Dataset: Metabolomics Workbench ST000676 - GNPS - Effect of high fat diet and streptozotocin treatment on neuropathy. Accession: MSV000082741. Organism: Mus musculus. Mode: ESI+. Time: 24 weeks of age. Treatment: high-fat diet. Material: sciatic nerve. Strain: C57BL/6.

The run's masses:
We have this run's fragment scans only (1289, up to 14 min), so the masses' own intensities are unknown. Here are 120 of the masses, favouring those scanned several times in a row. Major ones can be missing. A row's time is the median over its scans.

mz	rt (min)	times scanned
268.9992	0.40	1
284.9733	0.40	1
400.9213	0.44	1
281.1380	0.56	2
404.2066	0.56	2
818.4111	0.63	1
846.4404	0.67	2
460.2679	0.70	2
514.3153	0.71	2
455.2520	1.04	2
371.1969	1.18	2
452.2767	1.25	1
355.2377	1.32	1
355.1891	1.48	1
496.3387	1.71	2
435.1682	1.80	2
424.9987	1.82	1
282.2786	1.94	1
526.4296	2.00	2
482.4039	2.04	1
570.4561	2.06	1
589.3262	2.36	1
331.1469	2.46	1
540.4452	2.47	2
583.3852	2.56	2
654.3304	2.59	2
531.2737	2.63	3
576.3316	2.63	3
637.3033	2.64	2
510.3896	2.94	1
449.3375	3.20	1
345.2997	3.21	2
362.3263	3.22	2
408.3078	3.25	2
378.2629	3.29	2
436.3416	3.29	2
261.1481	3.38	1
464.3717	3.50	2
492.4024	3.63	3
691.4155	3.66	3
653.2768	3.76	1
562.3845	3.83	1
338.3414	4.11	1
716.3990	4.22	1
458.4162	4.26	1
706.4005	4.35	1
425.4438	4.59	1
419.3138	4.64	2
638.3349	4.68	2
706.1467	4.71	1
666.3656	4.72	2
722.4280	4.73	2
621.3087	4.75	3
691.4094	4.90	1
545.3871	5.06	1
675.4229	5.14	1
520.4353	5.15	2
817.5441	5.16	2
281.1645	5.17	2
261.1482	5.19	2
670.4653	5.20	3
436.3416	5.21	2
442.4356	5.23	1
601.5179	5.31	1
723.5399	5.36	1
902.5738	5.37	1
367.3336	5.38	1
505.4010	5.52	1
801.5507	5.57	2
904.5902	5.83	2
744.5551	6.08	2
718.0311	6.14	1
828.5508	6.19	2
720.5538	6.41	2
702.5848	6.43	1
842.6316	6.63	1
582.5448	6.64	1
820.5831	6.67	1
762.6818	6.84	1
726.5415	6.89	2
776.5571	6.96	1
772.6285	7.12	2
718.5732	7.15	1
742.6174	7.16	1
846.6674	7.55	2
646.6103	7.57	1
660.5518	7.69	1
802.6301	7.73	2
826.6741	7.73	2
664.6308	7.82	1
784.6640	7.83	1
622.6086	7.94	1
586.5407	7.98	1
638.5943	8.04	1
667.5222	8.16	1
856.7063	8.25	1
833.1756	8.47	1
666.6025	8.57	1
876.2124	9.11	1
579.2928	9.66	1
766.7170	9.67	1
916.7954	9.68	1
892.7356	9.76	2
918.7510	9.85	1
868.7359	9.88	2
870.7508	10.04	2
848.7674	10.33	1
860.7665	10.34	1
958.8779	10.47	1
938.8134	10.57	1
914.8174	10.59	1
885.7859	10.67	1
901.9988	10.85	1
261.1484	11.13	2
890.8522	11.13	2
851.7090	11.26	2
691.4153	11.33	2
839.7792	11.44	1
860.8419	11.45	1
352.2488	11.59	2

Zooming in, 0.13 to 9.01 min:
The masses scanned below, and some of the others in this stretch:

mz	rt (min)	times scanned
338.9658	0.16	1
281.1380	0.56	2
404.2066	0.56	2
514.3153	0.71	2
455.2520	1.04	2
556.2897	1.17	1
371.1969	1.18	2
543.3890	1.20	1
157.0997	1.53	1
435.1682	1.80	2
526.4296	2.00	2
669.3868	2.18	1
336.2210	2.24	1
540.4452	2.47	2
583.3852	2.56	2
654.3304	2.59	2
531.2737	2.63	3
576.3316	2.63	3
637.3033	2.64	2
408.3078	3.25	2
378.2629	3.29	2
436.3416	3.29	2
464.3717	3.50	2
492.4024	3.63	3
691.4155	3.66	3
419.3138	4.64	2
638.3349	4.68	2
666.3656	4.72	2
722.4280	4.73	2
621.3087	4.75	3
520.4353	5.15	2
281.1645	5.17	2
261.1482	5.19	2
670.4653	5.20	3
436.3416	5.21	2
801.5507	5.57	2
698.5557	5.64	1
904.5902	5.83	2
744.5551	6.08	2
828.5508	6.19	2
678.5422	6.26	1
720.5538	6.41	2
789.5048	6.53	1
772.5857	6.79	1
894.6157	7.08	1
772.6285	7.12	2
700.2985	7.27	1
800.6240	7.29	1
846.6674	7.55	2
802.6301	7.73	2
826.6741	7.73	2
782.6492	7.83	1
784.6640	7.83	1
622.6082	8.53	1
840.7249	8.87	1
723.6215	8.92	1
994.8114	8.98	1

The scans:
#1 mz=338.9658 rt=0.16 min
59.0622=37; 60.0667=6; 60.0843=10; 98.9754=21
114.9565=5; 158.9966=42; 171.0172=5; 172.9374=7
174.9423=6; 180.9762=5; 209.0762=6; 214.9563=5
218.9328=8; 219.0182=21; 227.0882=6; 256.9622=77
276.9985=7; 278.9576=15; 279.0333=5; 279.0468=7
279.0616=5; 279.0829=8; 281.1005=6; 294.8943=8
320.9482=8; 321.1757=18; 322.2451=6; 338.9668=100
Formula: undetermined. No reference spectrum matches.

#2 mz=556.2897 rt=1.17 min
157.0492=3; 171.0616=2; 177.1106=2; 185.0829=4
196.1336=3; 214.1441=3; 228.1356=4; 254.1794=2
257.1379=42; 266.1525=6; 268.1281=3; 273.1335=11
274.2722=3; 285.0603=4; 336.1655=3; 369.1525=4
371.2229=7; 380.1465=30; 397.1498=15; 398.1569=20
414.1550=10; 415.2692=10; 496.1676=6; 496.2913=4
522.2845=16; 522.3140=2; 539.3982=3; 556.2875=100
Mass differences fit C2H8NO4P to 415.2692. Formula candidates: C31H42NO8+ 0.33. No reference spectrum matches.

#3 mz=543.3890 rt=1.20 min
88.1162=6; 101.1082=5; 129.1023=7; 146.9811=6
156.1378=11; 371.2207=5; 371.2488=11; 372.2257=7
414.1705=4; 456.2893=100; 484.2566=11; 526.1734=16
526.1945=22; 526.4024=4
Small ions: 129.1023 C6H13N2O+, 101.1082 C5H13N2+. Formula: undetermined. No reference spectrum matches.

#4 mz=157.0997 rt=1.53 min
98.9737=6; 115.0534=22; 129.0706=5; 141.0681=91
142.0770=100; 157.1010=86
Composition C12H13+; not identified further. May be an in-source fragment. Confidence 0.97.
Annotated peaks: 115.0534 C9H7+ (C3H6 lost) | 129.0706 C10H9+ (C2H4 lost) | 142.0770 C11H10+• | 157.1010 precursor

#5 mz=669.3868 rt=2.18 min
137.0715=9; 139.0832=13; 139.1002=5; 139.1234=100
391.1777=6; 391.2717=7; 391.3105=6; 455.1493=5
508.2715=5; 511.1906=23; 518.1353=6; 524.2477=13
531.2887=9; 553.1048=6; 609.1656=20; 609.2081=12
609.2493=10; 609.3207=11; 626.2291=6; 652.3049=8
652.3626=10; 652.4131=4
Mass differences fit NH3 to 652.3626. Small ions: 139.1234 C8H15N2+. Formula candidates: C33H57N4O8S+ 0.18. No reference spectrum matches.

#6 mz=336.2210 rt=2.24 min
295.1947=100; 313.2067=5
Formula candidates: C16H34NO4S+ 0.18. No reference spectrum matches.

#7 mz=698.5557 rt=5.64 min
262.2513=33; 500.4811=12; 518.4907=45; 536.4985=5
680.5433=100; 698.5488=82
Tentative: HexCer 18:2;O2/16:0 (C40H75NO8, [M+H]+). Double-bond positions are not determined.
Annotated peaks: 262.2513 C18H32N+ | 500.4811 C34H62NO+ | 680.5433 C40H74NO7+ (H2O lost) | 698.5488 precursor

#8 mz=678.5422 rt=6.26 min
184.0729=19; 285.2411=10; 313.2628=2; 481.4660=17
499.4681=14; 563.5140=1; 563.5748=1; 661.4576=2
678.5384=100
Lipid: PC O-29:0 (C37H76NO7P, [M+H]+).
Annotated peaks: 184.0729 C5H15NO4P+ | 285.2411 C17H33O3+ | 481.4660 C34H59N+• | 563.5140 C33H72O4P+ | 678.5384 precursor

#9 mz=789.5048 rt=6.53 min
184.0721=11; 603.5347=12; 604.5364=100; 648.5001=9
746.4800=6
Ion formula probably C40H79KO10P+.
Annotated peaks: 603.5347 C39H71O4+

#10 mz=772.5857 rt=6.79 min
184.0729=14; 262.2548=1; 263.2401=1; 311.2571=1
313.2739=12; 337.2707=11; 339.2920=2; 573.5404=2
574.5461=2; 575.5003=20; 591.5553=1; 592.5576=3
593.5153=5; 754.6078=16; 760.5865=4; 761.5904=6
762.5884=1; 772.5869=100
Precursor ion composition C43H83NO8P+; no structure assigned.
Annotated peaks: 184.0729 C5H15NO4P+ | 311.2571 C19H35O3+ | 313.2739 C19H37O3+ | 573.5404 C42H69+ | 575.5003 C37H67O4+ | 593.5153 C37H69O5+ | 772.5869 precursor

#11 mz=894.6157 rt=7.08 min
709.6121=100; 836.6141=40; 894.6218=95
phosphatidylserine; PS 44:5; C50H88NO10P; [M+H]+.
Annotated peaks: 836.6141 C48H87NO8P+ (C2H2O2 lost) | 894.6218 precursor

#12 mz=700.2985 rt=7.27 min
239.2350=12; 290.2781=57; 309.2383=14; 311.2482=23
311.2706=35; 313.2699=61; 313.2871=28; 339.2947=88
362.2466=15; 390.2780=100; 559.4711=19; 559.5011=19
Formula: undetermined. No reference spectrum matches.

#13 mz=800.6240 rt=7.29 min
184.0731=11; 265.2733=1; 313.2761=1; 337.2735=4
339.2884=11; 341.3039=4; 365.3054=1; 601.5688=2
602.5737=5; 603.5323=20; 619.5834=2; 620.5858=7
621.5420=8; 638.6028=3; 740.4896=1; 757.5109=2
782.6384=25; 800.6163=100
Formula only (level 4): ion C45H86NO10+; adduct uncertain.
Annotated peaks: 337.2735 C21H37O3+ | 339.2884 C21H39O3+ | 341.3039 C21H41O3+ | 365.3054 C23H41O3+ | 601.5688 C44H73+ | 602.5737 C36H76NO5+ | 603.5323 C39H71O4+ | 619.5834 C44H75O+ | 620.5858 C44H76O+• | 621.5420 C39H73O5+ | 638.6028 C44H78O2+• | 800.6163 precursor

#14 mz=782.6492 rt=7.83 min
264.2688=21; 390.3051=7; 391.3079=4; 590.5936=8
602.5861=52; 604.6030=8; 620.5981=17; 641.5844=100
C46H88NO8+; most likely C46H87NO8 as [M+H]+. No structure assigned. Confidence 0.96.
Annotated peaks: 264.2688 C18H34N+ | 602.5861 C40H76NO2+ | 604.6030 C40H78NO2+ | 620.5981 C40H78NO3+ | 641.5844 C43H77O3+

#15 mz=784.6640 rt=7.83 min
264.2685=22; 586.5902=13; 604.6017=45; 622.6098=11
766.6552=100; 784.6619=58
Composition C46H90NO8+; not identified further. Confidence 1.00. Class: Sphingolipids.
Annotated peaks: 264.2685 C18H34N+ | 586.5902 C40H76NO+ | 604.6017 C40H78NO2+ | 622.6098 C40H80NO3+ | 766.6552 C46H88NO7+ (H2O lost) | 784.6619 precursor

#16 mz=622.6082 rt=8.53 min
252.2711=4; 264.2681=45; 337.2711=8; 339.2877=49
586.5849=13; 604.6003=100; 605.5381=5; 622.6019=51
Mass differences fit H2O to 604.6003. Formula candidates: C40H80NO3+ 0.90. If right, neutral C40H79NO3, [M+H]+. Under C40H80NO3+: assigned product ions: 604.6003 C40H78NO2+, 339.2877 C21H39O3+, 337.2711 C21H37O3+, 264.2681 C18H34N+. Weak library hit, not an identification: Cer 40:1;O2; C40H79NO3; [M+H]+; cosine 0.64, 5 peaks.

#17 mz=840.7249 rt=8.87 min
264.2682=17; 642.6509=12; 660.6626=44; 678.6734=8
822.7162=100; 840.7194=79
Mass differences fit H2O to 822.7162, C6H12O6 to 660.6626. Formula: undetermined. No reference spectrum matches.

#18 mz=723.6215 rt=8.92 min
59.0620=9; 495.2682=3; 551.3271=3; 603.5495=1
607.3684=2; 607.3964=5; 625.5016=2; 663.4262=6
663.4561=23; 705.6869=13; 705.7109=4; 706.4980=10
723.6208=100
Composition C43H83N2O6+; not identified further. This ion alone may not settle the call.

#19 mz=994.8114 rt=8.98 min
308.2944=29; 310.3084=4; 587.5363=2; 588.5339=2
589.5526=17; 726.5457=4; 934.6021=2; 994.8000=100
C59H113NO8P+; most likely C59H112NO8P as [M+H]+. No structure assigned. Confidence 0.84.
Annotated peaks: 308.2944 C20H38NO+ | 310.3084 C20H40NO+ | 587.5363 C39H71O3+ | 588.5339 C38H70NO3+ | 589.5526 C39H73O3+ | 726.5457 C41H77NO7P+

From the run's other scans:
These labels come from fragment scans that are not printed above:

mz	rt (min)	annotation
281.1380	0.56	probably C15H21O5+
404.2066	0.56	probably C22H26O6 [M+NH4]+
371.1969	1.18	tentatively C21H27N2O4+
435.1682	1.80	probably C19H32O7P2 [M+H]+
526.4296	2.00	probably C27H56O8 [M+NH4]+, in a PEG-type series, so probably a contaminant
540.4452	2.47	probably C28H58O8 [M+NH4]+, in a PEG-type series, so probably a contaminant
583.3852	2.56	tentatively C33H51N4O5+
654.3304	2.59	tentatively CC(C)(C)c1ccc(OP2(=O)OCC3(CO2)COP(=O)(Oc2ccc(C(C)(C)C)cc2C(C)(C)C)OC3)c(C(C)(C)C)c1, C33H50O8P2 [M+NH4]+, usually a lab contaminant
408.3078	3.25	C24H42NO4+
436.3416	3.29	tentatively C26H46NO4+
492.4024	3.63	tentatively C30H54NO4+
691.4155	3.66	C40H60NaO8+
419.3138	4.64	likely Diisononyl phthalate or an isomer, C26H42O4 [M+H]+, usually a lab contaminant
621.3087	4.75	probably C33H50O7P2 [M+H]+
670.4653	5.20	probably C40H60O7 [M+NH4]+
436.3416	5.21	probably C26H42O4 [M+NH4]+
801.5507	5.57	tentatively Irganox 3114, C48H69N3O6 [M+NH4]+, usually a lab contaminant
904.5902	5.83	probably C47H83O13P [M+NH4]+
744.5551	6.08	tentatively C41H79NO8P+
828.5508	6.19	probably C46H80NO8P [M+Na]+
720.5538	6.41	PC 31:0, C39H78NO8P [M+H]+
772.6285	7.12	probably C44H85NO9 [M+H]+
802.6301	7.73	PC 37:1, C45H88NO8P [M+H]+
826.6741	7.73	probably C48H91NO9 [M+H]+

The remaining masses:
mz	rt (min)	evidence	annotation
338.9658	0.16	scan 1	unknown
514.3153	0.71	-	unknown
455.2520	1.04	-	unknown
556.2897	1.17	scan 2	unknown
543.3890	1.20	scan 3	unknown
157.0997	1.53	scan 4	probably C12H13+
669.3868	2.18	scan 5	unknown
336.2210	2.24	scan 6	unknown
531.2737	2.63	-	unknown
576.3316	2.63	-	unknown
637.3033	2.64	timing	probably [M+H]+ of the molecule that gives 654.3304 (C33H50O8P2), usually a lab contaminant
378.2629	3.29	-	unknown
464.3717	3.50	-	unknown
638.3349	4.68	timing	probably [M+NH4]+ of the molecule that gives 621.3087 (C33H50O7P2)
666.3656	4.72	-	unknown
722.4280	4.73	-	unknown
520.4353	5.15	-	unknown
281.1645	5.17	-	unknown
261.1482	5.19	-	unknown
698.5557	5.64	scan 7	tentatively HexCer 18:2;O2/16:0 or an isomer, C40H75NO8 [M+H]+
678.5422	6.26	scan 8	PC O-29:0, C37H76NO7P [M+H]+
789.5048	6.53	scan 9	tentatively C40H79KO10P+
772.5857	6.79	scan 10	C43H83NO8P+
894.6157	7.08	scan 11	PS 44:5, C50H88NO10P [M+H]+
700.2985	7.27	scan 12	unknown
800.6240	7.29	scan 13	C45H86NO10+
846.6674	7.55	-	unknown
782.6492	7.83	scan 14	probably C46H87NO8 [M+H]+
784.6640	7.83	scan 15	C46H90NO8+
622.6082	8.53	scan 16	unknown
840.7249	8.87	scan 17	unknown
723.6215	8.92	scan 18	probably C43H83N2O6+
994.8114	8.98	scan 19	probably C59H112NO8P [M+H]+

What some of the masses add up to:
- At 2.59 min, 2 masses probably come from one molecule, tentatively CC(C)(C)c1ccc(OP2(=O)OCC3(CO2)COP(=O)(Oc2ccc(C(C)(C)C)cc2C(C)(C)C)OC3)c(C(C)(C)C)c1 (C33H50O8P2), usually a lab contaminant: 654.3304 [M+NH4]+ and 637.3033 [M+H]+.
- At 4.75 min, 2 masses probably come from one molecule, C33H50O7P2: 621.3087 [M+H]+ and 638.3349 [M+NH4]+.